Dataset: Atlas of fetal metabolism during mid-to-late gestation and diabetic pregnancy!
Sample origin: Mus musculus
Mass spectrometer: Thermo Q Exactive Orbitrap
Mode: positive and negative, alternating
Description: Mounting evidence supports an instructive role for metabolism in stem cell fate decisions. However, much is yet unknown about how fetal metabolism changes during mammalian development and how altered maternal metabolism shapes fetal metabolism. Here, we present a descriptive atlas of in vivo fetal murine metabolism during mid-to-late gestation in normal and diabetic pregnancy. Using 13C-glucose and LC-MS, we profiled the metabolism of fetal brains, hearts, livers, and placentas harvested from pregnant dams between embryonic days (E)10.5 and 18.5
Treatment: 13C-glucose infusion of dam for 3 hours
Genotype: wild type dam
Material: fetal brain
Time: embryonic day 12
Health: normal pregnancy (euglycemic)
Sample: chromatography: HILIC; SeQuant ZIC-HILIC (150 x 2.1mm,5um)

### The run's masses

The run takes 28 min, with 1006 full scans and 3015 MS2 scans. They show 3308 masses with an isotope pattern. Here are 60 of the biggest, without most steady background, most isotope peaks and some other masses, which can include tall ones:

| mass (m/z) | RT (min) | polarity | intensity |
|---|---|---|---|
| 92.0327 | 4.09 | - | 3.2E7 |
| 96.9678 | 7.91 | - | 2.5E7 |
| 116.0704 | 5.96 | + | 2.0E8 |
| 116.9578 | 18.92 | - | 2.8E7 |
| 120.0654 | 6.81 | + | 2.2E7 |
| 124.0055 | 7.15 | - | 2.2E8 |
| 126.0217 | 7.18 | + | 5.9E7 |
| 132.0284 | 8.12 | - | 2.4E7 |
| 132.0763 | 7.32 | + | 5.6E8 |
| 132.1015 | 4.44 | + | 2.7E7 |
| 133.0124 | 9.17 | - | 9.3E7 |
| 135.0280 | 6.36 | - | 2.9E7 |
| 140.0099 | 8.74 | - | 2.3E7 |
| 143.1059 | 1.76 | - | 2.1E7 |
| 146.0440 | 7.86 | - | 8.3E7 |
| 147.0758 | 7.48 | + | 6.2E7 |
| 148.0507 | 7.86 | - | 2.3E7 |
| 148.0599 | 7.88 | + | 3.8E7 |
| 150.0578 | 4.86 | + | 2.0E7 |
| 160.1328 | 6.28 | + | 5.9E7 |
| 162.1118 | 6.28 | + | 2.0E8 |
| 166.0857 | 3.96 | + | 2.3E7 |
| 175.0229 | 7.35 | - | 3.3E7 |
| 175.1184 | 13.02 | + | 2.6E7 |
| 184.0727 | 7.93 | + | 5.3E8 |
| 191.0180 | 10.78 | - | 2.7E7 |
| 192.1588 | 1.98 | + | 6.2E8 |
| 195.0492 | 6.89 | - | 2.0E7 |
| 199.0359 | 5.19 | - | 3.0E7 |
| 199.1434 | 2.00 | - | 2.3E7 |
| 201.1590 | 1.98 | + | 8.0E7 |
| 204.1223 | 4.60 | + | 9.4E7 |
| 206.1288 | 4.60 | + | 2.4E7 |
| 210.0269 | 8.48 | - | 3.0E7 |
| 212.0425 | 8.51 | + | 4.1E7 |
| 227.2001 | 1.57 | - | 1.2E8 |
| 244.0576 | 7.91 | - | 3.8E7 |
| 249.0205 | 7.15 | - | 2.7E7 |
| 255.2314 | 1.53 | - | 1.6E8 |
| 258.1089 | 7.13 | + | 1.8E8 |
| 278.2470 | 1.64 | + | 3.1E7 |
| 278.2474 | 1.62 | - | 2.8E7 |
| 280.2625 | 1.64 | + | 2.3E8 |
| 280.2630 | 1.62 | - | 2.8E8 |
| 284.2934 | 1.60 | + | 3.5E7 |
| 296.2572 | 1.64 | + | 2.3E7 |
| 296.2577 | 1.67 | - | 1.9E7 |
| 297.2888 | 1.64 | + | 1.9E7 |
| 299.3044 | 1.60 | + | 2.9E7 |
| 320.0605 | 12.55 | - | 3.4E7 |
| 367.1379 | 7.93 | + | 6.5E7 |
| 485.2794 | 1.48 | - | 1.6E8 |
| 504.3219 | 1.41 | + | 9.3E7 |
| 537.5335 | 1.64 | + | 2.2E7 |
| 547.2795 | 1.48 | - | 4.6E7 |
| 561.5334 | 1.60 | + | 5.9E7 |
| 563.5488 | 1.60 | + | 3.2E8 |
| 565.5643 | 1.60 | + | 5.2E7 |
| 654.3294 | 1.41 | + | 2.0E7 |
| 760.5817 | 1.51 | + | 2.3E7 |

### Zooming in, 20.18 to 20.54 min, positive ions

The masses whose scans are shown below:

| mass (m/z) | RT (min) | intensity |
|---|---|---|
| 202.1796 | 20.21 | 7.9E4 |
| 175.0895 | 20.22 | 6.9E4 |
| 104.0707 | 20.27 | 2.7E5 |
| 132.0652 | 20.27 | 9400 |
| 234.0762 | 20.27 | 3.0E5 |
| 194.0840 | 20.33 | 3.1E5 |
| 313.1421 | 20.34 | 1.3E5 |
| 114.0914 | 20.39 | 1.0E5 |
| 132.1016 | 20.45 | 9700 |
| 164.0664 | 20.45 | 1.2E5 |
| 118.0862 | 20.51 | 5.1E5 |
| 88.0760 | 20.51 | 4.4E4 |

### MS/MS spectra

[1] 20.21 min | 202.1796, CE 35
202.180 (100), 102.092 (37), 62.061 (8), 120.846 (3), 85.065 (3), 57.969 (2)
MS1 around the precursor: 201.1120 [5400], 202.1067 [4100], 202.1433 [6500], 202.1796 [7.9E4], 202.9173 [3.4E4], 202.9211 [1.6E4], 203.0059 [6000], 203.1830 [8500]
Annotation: Likely 4-Hydroxy-1-(2-hydroxyethyl)-2,2,6,6-tetramethylpiperidine, CC1(C)CC(O)CC(C)(C)N1CCO (C11H23NO2, [M+H]+). Confidence 0.78. Likely class: Piperidines.
Assigned peaks: 202.180 = C11H24NO2+ (precursor); 102.092 = C5H12NO+; 85.065 = C5H9O+; 62.061 = C2H8NO+
Candidates for C11H23NO2 [M+H]+, with the chance of each: 4-Hydroxy-1-(2-hydroxyethyl)-2,2,6,6-tetramethylpiperidine, CC1(C)CC(O)CC(C)(C)N1CCO: 0.78; 1-(2-hydroxyethyl)-2,2,5,6-tetramethylpiperidin-4-ol, CC1C(O)CC(C)(C)N(CCO)C1C: 0.04; 1-(2-hydroxyethyl)-2,2,5,5-tetramethylpiperidin-4-ol, CC1(C)CN(CCO)C(C)(C)CC1O: 0.04; none of these: 0.14

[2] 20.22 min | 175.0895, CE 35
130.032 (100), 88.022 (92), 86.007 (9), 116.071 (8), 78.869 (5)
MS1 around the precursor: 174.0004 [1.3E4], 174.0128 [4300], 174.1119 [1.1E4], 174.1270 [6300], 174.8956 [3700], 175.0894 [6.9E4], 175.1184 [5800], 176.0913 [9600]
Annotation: Tentatively N,N-dimethylmorpholine-4-carbothioamide, CN(C)C(=S)N1CCOCC1 (C7H14N2OS, [M+H]+). Confidence 0.59.
Assigned peaks: 130.032 = C5H8NOS+ loss of C2H7N; 88.022 = C3H6NS+ loss of C4H9NO; 86.007 = C3H4NS+ loss of C4H11NO
Candidates for C7H14N2OS [M+H]+, with the chance of each: N,N-dimethylmorpholine-4-carbothioamide, CN(C)C(=S)N1CCOCC1: 0.59; none of these: 0.41

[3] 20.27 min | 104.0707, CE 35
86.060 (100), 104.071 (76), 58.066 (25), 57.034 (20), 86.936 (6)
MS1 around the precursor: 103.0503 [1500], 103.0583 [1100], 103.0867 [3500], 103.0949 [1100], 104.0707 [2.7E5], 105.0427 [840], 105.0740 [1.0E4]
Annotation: Tentatively 3-aminoisobutanoic acid, CC(CN)C(=O)O (C4H9NO2, [M+H]+). Confidence 0.62.
Assigned peaks: 104.071 = C4H10NO2+ (precursor); 86.060 = C4H8NO+ loss of H2O; 58.066 = C3H8N+ loss of CH2O2; 57.034 = C3H5O+ loss of CH5NO
Candidates for C4H9NO2 [M+H]+, with the chance of each: 3-aminoisobutanoic acid, CC(CN)C(=O)O: 0.62; none of these: 0.38

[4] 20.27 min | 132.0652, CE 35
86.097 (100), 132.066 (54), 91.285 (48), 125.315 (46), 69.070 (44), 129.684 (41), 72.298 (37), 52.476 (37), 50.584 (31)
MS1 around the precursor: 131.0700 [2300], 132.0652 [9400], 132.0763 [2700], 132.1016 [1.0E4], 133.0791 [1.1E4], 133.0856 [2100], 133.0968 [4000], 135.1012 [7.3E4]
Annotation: The ion is C5H10NO3+. This scan alone may not settle the call. Much of the strong signal is not assigned to this ion. The spectrum may be mixed.

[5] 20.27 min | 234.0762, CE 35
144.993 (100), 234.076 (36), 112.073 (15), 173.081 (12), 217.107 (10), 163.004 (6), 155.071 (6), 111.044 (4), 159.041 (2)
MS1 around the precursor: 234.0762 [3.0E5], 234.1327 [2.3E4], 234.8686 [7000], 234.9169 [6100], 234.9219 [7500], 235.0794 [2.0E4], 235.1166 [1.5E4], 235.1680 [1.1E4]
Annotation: Tentatively C[N+](C)(CCO)CCCS(=O)(=O)[O-] (C7H17NO4S, [M+Na]+). Confidence 0.59. Likely class: Organic sulfonic acids and derivatives.
Assigned peaks: 234.076 = C7H17NNaO4S+ (precursor); 163.004 = C3H8NaO4S+ loss of C4H9N; 144.993 = C3H6NaO3S+ loss of C4H11NO; 112.073 = C4H11NNaO+
Candidates for C7H17NO4S [M+Na]+, with the chance of each: C[N+](C)(CCO)CCCS(=O)(=O)[O-]: 0.59; none of these: 0.41

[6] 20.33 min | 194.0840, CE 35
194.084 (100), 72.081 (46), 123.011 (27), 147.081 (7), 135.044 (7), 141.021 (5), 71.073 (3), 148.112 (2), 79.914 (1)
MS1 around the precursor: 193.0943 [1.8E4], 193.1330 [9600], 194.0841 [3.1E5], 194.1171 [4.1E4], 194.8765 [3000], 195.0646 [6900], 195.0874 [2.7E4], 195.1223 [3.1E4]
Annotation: Best ion formula, uncertain: C7H16NO3S+. Confidence 0.77.
Assigned peaks: 194.084 = C7H16NO3S+ (precursor); 123.011 = C3H7O3S+ loss of C4H9N; 72.081 = C4H10N+

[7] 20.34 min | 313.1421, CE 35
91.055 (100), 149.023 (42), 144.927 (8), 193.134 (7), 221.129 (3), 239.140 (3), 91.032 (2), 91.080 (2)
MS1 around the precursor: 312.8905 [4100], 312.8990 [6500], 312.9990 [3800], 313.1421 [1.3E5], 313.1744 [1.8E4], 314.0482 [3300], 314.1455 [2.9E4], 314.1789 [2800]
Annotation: [M+H]+ of C19H20O4; probably Benzyl butyl phthalate, CCCCOC(=O)c1ccccc1C(=O)OCc1ccccc1 or a near isomer. Confidence 0.86. Likely class: Benzene and substituted derivatives.
Assigned peaks: 149.023 = C8H5O3+; 91.055 = C7H7+

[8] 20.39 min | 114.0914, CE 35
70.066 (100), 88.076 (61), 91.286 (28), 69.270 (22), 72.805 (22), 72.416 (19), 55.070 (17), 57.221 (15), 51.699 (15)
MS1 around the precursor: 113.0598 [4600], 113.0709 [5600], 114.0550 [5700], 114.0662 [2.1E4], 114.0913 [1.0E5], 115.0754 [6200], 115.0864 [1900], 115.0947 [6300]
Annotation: The ion is C6H12NO+. Confidence 0.92.
Assigned peaks: 88.076 = C4H10NO+ loss of C2H2; 70.066 = C4H8N+ loss of C2H4O
Candidates for C6H11NO [M+H]+, with the chance of each: 2,4,5-trimethyl-2,5-dihydro-1,3-oxazole, CC1=NC(C)OC1C: 0.16; none of these: 0.84

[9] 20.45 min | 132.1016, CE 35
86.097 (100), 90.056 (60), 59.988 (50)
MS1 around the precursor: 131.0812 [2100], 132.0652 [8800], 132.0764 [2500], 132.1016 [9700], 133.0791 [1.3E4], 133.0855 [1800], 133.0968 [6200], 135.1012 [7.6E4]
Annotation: Likely formula C6H13NO2 ([M+H]+, ion C6H14NO2+). Confidence 0.89. Likely class: Carboxylic acids and derivatives. The spectrum may be mixed.
Assigned peaks: 90.056 = C3H8NO2+ loss of C3H6; 86.097 = C5H12N+ loss of CH2O2
Candidates for C6H13NO2 [M+H]+, with the chance of each: 2-(propan-2-ylamino)propanoic acid, CC(C)NC(C)C(=O)O: 0.11; 2-[methyl(propan-2-yl)amino]acetic acid, CC(C)N(C)CC(=O)O: 0.05; Leucine, CC(C)CC(N)C(=O)O: 0.04; Isoleucine, CCC(C)C(N)C(=O)O: 0.04; none of these: 0.76

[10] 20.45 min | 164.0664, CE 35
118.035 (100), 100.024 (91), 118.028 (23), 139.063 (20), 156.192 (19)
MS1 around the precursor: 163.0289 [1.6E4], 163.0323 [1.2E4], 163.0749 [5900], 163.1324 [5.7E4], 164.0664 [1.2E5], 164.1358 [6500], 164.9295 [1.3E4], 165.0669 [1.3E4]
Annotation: Likely magnesium adduct ion: MgC6H10N3O+. This scan alone may not settle the call. Confidence 0.86.

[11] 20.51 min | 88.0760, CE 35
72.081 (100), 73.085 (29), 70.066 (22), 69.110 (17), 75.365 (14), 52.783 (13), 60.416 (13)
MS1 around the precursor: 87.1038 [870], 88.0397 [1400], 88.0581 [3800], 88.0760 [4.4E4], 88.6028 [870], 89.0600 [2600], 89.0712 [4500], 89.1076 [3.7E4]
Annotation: Likely formula C4H9NO ([M+H]+, ion C4H10NO+).

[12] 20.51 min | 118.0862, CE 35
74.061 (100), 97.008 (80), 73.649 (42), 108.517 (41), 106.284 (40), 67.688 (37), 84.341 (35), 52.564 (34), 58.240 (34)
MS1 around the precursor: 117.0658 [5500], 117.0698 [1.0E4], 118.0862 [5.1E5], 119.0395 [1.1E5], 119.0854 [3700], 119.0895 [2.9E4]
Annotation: The ion is C5H12NO2+. This scan alone may not settle the call. Much of the strong signal is not assigned to this ion.

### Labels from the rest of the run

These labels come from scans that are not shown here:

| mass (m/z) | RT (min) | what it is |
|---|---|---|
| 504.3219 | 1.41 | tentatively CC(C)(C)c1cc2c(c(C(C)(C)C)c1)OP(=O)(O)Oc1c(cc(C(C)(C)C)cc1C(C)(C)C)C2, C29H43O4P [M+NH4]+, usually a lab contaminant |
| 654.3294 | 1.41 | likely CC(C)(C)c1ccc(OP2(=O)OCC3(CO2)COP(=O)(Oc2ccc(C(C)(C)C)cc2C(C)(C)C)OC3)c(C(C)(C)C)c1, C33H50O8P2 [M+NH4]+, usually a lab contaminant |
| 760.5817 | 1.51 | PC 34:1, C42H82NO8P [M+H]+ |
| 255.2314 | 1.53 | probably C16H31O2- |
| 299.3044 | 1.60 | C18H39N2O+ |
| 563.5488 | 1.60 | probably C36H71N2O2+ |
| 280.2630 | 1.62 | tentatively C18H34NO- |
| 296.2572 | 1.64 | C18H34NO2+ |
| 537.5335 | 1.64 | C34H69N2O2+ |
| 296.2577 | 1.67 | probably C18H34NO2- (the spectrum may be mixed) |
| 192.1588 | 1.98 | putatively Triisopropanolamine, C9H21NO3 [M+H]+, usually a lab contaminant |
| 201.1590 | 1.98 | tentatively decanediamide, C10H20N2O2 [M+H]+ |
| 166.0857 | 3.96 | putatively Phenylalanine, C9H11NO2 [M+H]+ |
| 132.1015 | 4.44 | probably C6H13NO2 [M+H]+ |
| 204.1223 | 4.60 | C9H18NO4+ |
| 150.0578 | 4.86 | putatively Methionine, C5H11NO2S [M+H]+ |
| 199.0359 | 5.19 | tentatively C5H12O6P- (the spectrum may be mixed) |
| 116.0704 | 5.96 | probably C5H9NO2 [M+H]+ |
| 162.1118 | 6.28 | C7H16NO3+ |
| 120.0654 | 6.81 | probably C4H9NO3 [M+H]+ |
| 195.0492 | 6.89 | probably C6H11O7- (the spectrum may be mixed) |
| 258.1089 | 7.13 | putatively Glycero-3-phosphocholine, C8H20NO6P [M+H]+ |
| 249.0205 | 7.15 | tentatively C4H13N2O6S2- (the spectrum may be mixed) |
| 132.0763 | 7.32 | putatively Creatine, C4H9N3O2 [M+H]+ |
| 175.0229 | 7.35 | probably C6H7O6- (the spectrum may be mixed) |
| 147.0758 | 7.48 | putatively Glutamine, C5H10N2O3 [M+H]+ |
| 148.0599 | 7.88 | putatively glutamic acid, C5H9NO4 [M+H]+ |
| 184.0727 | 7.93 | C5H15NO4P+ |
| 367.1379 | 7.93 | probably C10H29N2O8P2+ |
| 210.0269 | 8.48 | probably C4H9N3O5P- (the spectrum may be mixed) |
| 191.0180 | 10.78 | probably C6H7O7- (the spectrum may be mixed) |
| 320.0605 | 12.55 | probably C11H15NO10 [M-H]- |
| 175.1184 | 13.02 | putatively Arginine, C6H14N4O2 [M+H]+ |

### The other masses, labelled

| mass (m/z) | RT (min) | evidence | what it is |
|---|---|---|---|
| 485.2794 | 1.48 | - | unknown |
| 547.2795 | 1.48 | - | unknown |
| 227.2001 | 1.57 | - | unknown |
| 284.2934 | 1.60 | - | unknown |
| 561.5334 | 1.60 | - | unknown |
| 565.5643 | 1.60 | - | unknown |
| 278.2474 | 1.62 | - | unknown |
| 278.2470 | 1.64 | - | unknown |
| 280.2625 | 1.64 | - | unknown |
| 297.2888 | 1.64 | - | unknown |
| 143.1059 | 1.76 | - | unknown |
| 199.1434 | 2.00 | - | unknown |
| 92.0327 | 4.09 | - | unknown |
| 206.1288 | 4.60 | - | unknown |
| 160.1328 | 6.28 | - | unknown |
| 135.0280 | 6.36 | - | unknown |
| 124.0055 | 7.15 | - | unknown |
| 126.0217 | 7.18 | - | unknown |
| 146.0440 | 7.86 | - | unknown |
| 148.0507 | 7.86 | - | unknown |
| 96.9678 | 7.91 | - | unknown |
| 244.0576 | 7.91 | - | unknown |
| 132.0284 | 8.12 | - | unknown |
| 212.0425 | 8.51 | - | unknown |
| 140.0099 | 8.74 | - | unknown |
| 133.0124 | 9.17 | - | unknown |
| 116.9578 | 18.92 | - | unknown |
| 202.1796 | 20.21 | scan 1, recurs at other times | likely 4-Hydroxy-1-(2-hydroxyethyl)-2,2,6,6-tetramethylpiperidine, C11H23NO2 [M+H]+, usually a lab contaminant (perhaps background, or a peak's tail) |
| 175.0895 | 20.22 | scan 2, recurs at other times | tentatively N,N-dimethylmorpholine-4-carbothioamide, C7H14N2OS [M+H]+ (perhaps background, or a peak's tail) |
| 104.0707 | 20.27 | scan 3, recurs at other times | tentatively 3-aminoisobutanoic acid, C4H9NO2 [M+H]+ (perhaps background, or a peak's tail) |
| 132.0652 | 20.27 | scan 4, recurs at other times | probably C5H10NO3+ (the spectrum may be mixed) (perhaps background, or a peak's tail) |
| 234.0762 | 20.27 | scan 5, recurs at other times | tentatively C[N+](C)(CCO)CCCS(=O)(=O)[O-], C7H17NO4S [M+Na]+, usually a lab contaminant (perhaps background, or a peak's tail) |
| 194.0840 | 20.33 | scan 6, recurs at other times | tentatively C7H16NO3S+ (perhaps background, or a peak's tail) |
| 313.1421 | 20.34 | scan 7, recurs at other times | likely Benzyl butyl phthalate or an isomer, C19H20O4 [M+H]+, usually a lab contaminant (perhaps background, or a peak's tail) |
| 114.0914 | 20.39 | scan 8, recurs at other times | C6H12NO+ (perhaps background, or a peak's tail) |
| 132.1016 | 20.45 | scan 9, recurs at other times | probably C6H13NO2 [M+H]+ (the spectrum may be mixed) (perhaps background, or a peak's tail) |
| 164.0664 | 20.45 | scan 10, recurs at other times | probably a magnesium adduct ion (perhaps background, or a peak's tail) |
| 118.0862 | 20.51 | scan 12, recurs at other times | probably C5H12NO2+ (the spectrum may be mixed) (perhaps background, or a peak's tail) |
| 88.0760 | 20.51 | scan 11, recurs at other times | probably C4H9NO [M+H]+ (perhaps background, or a peak's tail) |